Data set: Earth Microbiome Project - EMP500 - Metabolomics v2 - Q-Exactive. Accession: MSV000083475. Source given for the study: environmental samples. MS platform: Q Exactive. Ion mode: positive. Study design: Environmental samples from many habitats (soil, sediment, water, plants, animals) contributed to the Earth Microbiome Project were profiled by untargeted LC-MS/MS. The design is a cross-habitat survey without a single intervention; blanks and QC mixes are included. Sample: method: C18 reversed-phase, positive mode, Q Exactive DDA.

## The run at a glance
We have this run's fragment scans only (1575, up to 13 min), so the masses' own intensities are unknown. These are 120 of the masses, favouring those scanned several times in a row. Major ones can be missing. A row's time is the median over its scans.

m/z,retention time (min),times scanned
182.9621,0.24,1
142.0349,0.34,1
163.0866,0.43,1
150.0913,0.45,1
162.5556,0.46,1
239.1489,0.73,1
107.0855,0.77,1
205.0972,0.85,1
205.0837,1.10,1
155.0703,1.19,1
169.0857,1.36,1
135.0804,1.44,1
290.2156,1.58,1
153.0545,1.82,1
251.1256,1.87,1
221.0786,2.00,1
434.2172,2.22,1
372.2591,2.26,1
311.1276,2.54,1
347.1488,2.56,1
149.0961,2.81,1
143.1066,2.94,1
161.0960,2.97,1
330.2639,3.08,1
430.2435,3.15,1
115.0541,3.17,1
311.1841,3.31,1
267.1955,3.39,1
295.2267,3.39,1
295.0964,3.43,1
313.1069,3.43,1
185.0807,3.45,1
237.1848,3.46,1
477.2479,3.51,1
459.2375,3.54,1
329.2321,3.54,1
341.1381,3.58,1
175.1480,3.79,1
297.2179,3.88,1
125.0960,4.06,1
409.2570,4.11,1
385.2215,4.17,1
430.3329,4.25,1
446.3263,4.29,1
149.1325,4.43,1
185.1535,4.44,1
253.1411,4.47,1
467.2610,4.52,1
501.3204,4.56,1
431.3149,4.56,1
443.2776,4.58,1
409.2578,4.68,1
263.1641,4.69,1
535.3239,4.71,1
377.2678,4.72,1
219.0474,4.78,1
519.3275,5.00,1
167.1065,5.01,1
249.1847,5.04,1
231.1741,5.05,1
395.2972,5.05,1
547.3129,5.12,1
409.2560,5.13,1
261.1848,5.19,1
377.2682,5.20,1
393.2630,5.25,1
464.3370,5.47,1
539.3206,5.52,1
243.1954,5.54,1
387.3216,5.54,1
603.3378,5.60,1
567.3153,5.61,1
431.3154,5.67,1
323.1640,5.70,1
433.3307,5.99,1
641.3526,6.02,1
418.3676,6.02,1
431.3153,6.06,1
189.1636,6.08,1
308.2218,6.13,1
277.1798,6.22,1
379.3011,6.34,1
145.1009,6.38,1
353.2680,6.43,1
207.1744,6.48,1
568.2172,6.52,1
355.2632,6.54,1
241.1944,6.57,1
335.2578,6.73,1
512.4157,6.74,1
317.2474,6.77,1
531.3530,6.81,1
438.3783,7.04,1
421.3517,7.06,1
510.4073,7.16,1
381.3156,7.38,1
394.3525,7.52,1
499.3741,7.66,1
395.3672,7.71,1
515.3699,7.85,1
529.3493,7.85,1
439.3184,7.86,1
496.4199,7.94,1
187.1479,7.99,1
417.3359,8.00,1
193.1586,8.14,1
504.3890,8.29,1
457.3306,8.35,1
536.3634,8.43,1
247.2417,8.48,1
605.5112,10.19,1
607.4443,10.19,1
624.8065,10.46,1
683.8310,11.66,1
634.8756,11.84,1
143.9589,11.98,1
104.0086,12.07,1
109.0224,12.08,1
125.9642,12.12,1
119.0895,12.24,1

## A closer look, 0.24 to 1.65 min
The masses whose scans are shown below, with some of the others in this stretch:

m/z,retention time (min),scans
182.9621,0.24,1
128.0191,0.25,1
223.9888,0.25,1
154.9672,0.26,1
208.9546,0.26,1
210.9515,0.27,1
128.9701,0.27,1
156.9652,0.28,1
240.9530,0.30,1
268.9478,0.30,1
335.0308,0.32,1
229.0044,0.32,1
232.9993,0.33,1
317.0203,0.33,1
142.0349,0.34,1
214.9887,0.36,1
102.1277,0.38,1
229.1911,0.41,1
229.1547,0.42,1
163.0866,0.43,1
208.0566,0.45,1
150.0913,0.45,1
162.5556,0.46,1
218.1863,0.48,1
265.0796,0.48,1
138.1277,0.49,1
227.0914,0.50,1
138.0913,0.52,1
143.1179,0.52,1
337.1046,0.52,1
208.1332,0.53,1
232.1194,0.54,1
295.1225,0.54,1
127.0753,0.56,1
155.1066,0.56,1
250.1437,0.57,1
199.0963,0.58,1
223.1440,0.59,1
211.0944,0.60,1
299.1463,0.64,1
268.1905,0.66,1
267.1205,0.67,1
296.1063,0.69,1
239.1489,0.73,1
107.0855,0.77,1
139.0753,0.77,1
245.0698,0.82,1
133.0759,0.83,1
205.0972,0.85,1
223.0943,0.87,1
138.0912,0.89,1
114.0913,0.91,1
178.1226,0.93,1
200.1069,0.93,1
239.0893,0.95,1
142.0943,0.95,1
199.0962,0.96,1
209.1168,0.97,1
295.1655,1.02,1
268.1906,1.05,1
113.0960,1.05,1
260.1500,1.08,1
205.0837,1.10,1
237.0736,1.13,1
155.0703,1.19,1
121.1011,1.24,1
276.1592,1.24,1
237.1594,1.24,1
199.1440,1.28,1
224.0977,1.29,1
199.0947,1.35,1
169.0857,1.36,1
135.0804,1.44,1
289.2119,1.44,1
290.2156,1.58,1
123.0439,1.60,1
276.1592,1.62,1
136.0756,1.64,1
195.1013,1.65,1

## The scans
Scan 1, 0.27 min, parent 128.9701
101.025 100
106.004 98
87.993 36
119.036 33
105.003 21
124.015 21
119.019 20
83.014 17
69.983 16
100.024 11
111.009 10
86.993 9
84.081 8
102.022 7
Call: No confident formula. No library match.

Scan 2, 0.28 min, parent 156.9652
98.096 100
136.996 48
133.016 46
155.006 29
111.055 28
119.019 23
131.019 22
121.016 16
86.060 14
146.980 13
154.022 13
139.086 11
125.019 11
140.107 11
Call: No confident formula. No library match.

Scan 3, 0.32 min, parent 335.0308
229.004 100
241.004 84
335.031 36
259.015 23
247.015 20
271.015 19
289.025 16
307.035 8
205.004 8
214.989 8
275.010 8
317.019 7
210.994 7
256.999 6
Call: Losses from the precursor: CH2O2 to 289.025, CH2O2 + H2O to 271.015. Ranked ion formulas (unconfirmed): C9H16KN2O7S+ 0.56. Top candidate: [M+K]+ of C9H16N2O7S. Assuming C9H16KN2O7S+: fragment formulas: 317.019 C9H14KN2O6S+, 307.035 C8H16KN2O6S+, 289.025 C8H14KN2O5S+, 275.010 C7H12KN2O5S+, 271.015 C8H12KN2O4S+, 259.015 C7H12KN2O4S+, 256.999 C7H10KN2O4S+, 247.015 C6H12KN2O4S+, 241.004 C7H10KN2O3S+, 229.004 C6H10KN2O3S+, 214.989 C5H8KN2O3S+, 210.994 C6H8KN2O2S+, 205.004 C4H10KN2O3S+. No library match.

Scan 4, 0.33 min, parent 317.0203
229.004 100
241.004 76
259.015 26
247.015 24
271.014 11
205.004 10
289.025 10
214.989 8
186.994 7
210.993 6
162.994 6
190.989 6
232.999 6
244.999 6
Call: Reads as metal adduct ion.

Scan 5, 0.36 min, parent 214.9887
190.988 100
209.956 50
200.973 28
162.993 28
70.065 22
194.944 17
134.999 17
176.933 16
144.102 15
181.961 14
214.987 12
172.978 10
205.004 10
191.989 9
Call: Losses from the precursor: C2H2O to 172.978. No confident formula. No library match.

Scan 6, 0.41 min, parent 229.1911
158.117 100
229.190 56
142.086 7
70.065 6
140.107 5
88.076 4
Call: C12H25N2O2+; most likely C12H24N2O2 as [M+H]+. No structure assigned.
Peak assignments:
- 229.190 = C12H25N2O2+ (precursor)
- 158.117 = C8H16NO2+ (C4H9N lost)
- 142.086 = C7H12NO2+ (C5H13N lost)
- 140.107 = C8H14NO+ (C4H11NO lost)
- 88.076 = C4H10NO+
- 70.065 = C4H8N+

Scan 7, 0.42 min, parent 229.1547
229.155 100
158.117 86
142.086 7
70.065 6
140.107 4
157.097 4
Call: C11H21N2O3+; most likely C11H20N2O3 as [M+H]+. No structure assigned.
Peak assignments:
- 229.155 = C11H21N2O3+ (precursor)
- 158.117 = C8H16NO2+ (C3H5NO lost)
- 157.097 = C7H13N2O2+ (C4H8O lost)
- 142.086 = C7H12NO2+ (C4H9NO lost)
- 140.107 = C8H14NO+ (C3H7NO2 lost)
- 70.065 = C4H8N+

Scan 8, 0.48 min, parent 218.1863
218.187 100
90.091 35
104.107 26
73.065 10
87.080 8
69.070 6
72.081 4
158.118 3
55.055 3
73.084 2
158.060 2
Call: C10H24N3O2+; most likely C10H23N3O2 as [M+H]+. No structure assigned.
Peak assignments:
- 218.187 = C10H24N3O2+ (precursor)
- 158.118 = C8H16NO2+ (C2H8N2 lost)
- 104.107 = C5H14NO+
- 90.091 = C4H12NO+
- 87.080 = C5H11O+
- 73.065 = C4H9O+
- 72.081 = C4H10N+
- 69.070 = C5H9+
- 55.055 = C4H7+

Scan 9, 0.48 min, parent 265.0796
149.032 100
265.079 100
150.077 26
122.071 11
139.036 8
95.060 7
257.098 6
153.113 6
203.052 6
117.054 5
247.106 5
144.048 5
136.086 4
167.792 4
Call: [M+Na]+ of C10H14N2O5; best candidate, uncertain: Thymidine, Cc1cn(C2CC(O)C(CO)O2)c(=O)[nH]c1=O. Class: Pyrimidine nucleosides.
Peak assignments:
- 265.079 = C10H14N2NaO5+ (precursor)
- 149.032 = C5H6N2NaO2+
- 139.036 = C5H8NaO3+
- 117.054 = C5H9O3+
- 95.060 = C5H7N2+
Chance of each structure for C10H14N2O5 [M+Na]+:
- Thymidine, Cc1cn(C2CC(O)C(CO)O2)c(=O)[nH]c1=O (58%)
- Cc1cn(C2OCC(O)C2CO)c(=O)nc1O (6%)
- none of these (36%)

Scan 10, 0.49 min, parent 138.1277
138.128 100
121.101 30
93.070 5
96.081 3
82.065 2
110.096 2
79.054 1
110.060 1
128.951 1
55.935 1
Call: The ion is C9H16N+.
Peak assignments:
- 138.128 = C9H16N+ (precursor)
- 110.096 = C7H12N+ (C2H4 lost)
- 96.081 = C6H10N+ (C3H6 lost)
- 93.070 = C7H9+ (C2H7N lost)
- 82.065 = C5H8N+ (C4H8 lost)
- 79.054 = C6H7+ (C3H9N lost)

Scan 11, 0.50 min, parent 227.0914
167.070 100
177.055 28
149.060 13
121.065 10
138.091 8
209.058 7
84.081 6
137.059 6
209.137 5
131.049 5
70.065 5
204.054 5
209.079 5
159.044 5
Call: C11H15O5+; most likely C11H14O5 as [M+H]+. No structure assigned.
Peak assignments:
- 177.055 = C10H9O3+
- 167.070 = C9H11O3+ (C2H4O2 lost)
- 159.044 = C10H7O2+
- 149.060 = C9H9O2+ (C2H6O3 lost)
- 137.059 = C8H9O2+ (C3H6O3 lost)
- 131.049 = C9H7O+
- 121.065 = C8H9O+

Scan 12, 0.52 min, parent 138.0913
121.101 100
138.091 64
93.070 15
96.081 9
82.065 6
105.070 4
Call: The ion is C8H12NO+.

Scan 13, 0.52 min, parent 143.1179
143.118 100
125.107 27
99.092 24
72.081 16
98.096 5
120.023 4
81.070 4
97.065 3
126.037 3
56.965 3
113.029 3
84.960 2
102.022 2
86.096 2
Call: C7H15N2O+; most likely C7H14N2O as [M+H]+. No structure assigned.
Peak assignments:
- 143.118 = C7H15N2O+ (precursor)
- 125.107 = C7H13N2+ (H2O lost)
- 99.092 = C5H11N2+ (C2H4O lost)
- 98.096 = C6H12N+ (CH3NO lost)
- 97.065 = C6H9O+ (CH6N2 lost)
- 86.096 = C5H12N+ (C2H3NO lost)
- 81.070 = C6H9+ (CH6N2O lost)
- 72.081 = C4H10N+ (C3H5NO lost)

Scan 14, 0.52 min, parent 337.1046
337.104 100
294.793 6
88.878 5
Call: The ion is C18H18NaO5+. This ion alone may not settle the call.

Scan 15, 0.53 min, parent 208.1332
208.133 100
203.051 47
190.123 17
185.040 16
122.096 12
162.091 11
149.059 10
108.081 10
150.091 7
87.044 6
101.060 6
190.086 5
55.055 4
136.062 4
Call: The ion is C12H18NO2+.
Peak assignments:
- 208.133 = C12H18NO2+ (precursor)
- 190.123 = C12H16NO+ (H2O lost)
- 162.091 = C10H12NO+ (C2H6O lost)
- 150.091 = C9H12NO+ (C3H6O lost)
- 149.059 = C9H9O2+ (C3H9N lost)
- 122.096 = C8H12N+ (C4H6O2 lost)
- 108.081 = C7H10N+
- 101.060 = C5H9O2+
- 87.044 = C4H7O2+
- 55.055 = C4H7+

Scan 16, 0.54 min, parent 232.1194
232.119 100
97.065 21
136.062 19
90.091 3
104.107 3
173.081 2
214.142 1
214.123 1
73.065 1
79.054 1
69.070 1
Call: Ion formula probably C11H14N5O+.
Peak assignments:
- 232.119 = C11H14N5O+ (precursor)
- 136.062 = C5H6N5+ (C6H8O lost)
- 97.065 = C6H9O+
- 79.054 = C6H7+
- 73.065 = C4H9O+
- 69.070 = C5H9+

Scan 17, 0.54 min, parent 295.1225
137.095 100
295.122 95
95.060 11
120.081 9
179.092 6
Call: Low-mass fragments fit 95.060 C5H7N2+. Ranked ion formulas (unconfirmed): C13H19N4O2S+ 0.49. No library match.

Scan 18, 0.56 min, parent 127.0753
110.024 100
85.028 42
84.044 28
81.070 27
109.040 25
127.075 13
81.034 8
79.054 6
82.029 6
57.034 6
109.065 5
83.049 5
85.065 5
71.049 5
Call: The ion is C7H11O2+.

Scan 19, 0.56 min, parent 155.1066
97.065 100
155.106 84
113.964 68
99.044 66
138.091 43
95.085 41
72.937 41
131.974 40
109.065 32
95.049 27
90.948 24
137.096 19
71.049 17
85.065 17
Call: C9H15O2+; most likely C9H14O2 as [M+H]+. No structure assigned.
Peak assignments:
- 155.106 = C9H15O2+ (precursor)
- 137.096 = C9H13O+ (H2O lost)
- 109.065 = C7H9O+ (C2H6O lost)
- 99.044 = C5H7O2+ (C4H8 lost)
- 97.065 = C6H9O+ (C3H6O lost)
- 95.085 = C7H11+ (C2H4O2 lost)
- 95.049 = C6H7O+ (C3H8O lost)
- 85.065 = C5H9O+ (C4H6O lost)
- 71.049 = C4H7O+ (C5H8O lost)

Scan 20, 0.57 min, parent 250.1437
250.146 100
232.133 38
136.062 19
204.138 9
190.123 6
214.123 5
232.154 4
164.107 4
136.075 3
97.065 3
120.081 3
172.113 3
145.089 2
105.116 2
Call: Losses from the precursor: H2O to 232.133, 2 H2O to 214.123, CH2O2 to 204.138, C2H4O2 to 190.123. Low-mass fragments fit 164.107 C10H14NO+, 136.075 C8H10NO+, 120.081 C8H10N+, 97.065 C6H9O+. No confident formula. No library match.

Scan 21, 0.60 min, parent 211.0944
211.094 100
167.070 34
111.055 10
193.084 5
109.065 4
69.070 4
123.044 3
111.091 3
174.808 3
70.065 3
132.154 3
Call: Losses from the precursor: H2O to 193.084. Low-mass fragments fit 167.070 C9H11O3+, 70.065 C4H8N+, 69.070 C5H9+. No confident formula. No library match.

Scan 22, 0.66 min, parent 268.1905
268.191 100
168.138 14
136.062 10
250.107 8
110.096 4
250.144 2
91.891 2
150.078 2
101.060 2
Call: C15H26NO3+; most likely C15H25NO3 as [M+H]+. No structure assigned.

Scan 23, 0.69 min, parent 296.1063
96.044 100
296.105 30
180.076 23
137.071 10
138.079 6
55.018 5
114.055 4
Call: Ranked ion formulas (unconfirmed): C13H18N3O3S+ 0.86; C21H14NO+ 0.13. Top candidate: [M+H]+ of C13H17N3O3S. Assuming C13H18N3O3S+: assigned ions: 180.076 C8H10N3O2+, 137.071 C7H9N2O+, 114.055 C5H8NO2+, 96.044 C5H6NO+, 55.018 C3H3O+. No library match.

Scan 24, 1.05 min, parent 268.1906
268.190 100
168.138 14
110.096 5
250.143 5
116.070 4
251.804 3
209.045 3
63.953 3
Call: C15H26NO3+; most likely C15H25NO3 as [M+H]+. No structure assigned.
Peak assignments:
- 268.190 = C15H26NO3+ (precursor)
- 168.138 = C10H18NO+
- 116.070 = C5H10NO2+
- 110.096 = C7H12N+

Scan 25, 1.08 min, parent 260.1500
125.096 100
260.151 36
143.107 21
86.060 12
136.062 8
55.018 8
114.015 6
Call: C12H22NO5+; most likely C12H21NO5 as [M+H]+. No structure assigned. Class: Carboxylic acids and derivatives. This scan alone may not settle the call.
Peak assignments:
- 260.151 = C12H22NO5+ (precursor)
- 143.107 = C8H15O2+
- 125.096 = C8H13O+
- 86.060 = C4H8NO+
- 55.018 = C3H3O+
Chance of each structure for C12H21NO5 [M+H]+:
- CC(C)C(NC(=O)CCCCCC(=O)O)C(=O)O (in silico) (12%)
- none of these (88%)

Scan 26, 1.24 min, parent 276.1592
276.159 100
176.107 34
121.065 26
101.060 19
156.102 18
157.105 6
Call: C16H22NO3+; most likely C16H21NO3 as [M+H]+. No structure assigned.
Peak assignments:
- 276.159 = C16H22NO3+ (precursor)
- 176.107 = C11H14NO+
- 156.102 = C8H14NO2+
- 121.065 = C8H9O+
- 101.060 = C5H9O2+

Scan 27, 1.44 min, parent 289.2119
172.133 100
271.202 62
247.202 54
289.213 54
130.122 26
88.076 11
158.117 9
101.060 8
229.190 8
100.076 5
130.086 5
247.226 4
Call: C14H29N2O4+; most likely C14H28N2O4 as [M+H]+. No structure assigned.
Peak assignments:
- 289.213 = C14H29N2O4+ (precursor)
- 271.202 = C14H27N2O3+ (H2O lost)
- 247.202 = C12H27N2O3+ (C2H2O lost)
- 229.190 = C12H25N2O2+ (C2H4O2 lost)
- 172.133 = C9H18NO2+
- 158.117 = C8H16NO2+
- 130.122 = C7H16NO+
- 130.086 = C6H12NO2+
- 101.060 = C5H9O2+
- 100.076 = C5H10NO+
- 88.076 = C4H10NO+

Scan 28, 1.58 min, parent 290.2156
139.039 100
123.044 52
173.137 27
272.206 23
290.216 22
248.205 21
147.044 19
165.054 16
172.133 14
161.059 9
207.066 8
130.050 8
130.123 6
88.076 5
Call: Losses from the precursor: H2O to 272.206, C2H2O to 248.205. Low-mass fragments fit 172.133 C9H18NO2+, 130.123 C7H16NO+, 88.076 C4H10NO+. No confident formula. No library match.

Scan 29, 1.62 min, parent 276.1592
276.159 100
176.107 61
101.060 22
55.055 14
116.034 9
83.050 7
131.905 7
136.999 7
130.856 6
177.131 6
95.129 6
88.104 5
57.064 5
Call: C16H22NO3+; most likely C16H21NO3 as [M+H]+. No structure assigned.
Peak assignments:
- 276.159 = C16H22NO3+ (precursor)
- 176.107 = C11H14NO+
- 116.034 = C4H6NO3+
- 101.060 = C5H9O2+
- 83.050 = C5H7O+
- 55.055 = C4H7+

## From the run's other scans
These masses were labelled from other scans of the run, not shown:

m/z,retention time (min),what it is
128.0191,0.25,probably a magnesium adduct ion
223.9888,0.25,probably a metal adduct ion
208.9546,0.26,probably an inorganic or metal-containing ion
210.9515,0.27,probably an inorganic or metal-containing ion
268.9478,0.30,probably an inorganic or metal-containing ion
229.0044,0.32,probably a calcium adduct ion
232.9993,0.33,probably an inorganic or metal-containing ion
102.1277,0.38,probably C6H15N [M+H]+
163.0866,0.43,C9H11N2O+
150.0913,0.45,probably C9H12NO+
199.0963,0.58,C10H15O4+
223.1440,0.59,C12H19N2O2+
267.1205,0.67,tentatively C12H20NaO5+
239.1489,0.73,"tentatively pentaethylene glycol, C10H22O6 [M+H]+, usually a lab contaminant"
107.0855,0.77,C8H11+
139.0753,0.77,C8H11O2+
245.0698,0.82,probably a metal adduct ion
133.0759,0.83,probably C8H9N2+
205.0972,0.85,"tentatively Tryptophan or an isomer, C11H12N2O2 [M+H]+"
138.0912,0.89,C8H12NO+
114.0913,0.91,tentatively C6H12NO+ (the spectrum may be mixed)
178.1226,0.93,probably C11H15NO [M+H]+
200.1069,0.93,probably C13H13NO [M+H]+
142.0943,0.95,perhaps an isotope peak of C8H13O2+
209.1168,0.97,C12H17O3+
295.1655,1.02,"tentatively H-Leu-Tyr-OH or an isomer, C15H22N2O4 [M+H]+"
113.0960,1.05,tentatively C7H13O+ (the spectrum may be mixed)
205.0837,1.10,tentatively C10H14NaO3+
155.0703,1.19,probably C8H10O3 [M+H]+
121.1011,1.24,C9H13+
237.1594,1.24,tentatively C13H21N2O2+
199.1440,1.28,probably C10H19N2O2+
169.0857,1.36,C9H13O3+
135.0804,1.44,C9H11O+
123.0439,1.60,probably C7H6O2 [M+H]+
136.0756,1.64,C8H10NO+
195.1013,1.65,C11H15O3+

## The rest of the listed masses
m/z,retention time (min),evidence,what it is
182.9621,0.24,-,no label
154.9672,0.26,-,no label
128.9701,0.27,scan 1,no label
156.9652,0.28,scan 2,no label
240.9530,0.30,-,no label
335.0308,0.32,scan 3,no label
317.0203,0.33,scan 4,probably a metal adduct ion
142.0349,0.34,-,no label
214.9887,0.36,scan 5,no label
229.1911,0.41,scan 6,probably C12H24N2O2 [M+H]+
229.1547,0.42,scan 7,probably C11H20N2O3 [M+H]+
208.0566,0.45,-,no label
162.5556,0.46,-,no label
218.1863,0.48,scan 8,probably C10H23N3O2 [M+H]+
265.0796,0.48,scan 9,"tentatively Thymidine, C10H14N2O5 [M+Na]+"
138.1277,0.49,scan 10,C9H16N+
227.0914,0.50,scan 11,probably C11H14O5 [M+H]+
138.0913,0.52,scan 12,probably C8H12NO+
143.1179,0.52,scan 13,probably C7H14N2O [M+H]+
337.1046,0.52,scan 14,probably C18H18NaO5+
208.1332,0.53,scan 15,C12H18NO2+
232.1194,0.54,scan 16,tentatively C11H14N5O+
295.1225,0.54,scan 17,no label
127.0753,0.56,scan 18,probably C7H11O2+
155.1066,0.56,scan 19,probably C9H14O2 [M+H]+
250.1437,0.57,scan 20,no label
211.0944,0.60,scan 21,no label
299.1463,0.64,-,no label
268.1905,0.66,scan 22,probably C15H25NO3 [M+H]+
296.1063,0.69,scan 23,no label
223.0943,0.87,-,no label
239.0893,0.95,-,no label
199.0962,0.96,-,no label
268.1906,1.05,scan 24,probably C15H25NO3 [M+H]+
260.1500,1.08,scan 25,probably C12H21NO5 [M+H]+
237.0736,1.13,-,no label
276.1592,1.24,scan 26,probably C16H21NO3 [M+H]+
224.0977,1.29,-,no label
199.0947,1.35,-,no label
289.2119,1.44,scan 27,probably C14H28N2O4 [M+H]+
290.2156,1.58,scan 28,no label
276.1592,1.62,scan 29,probably C16H21NO3 [M+H]+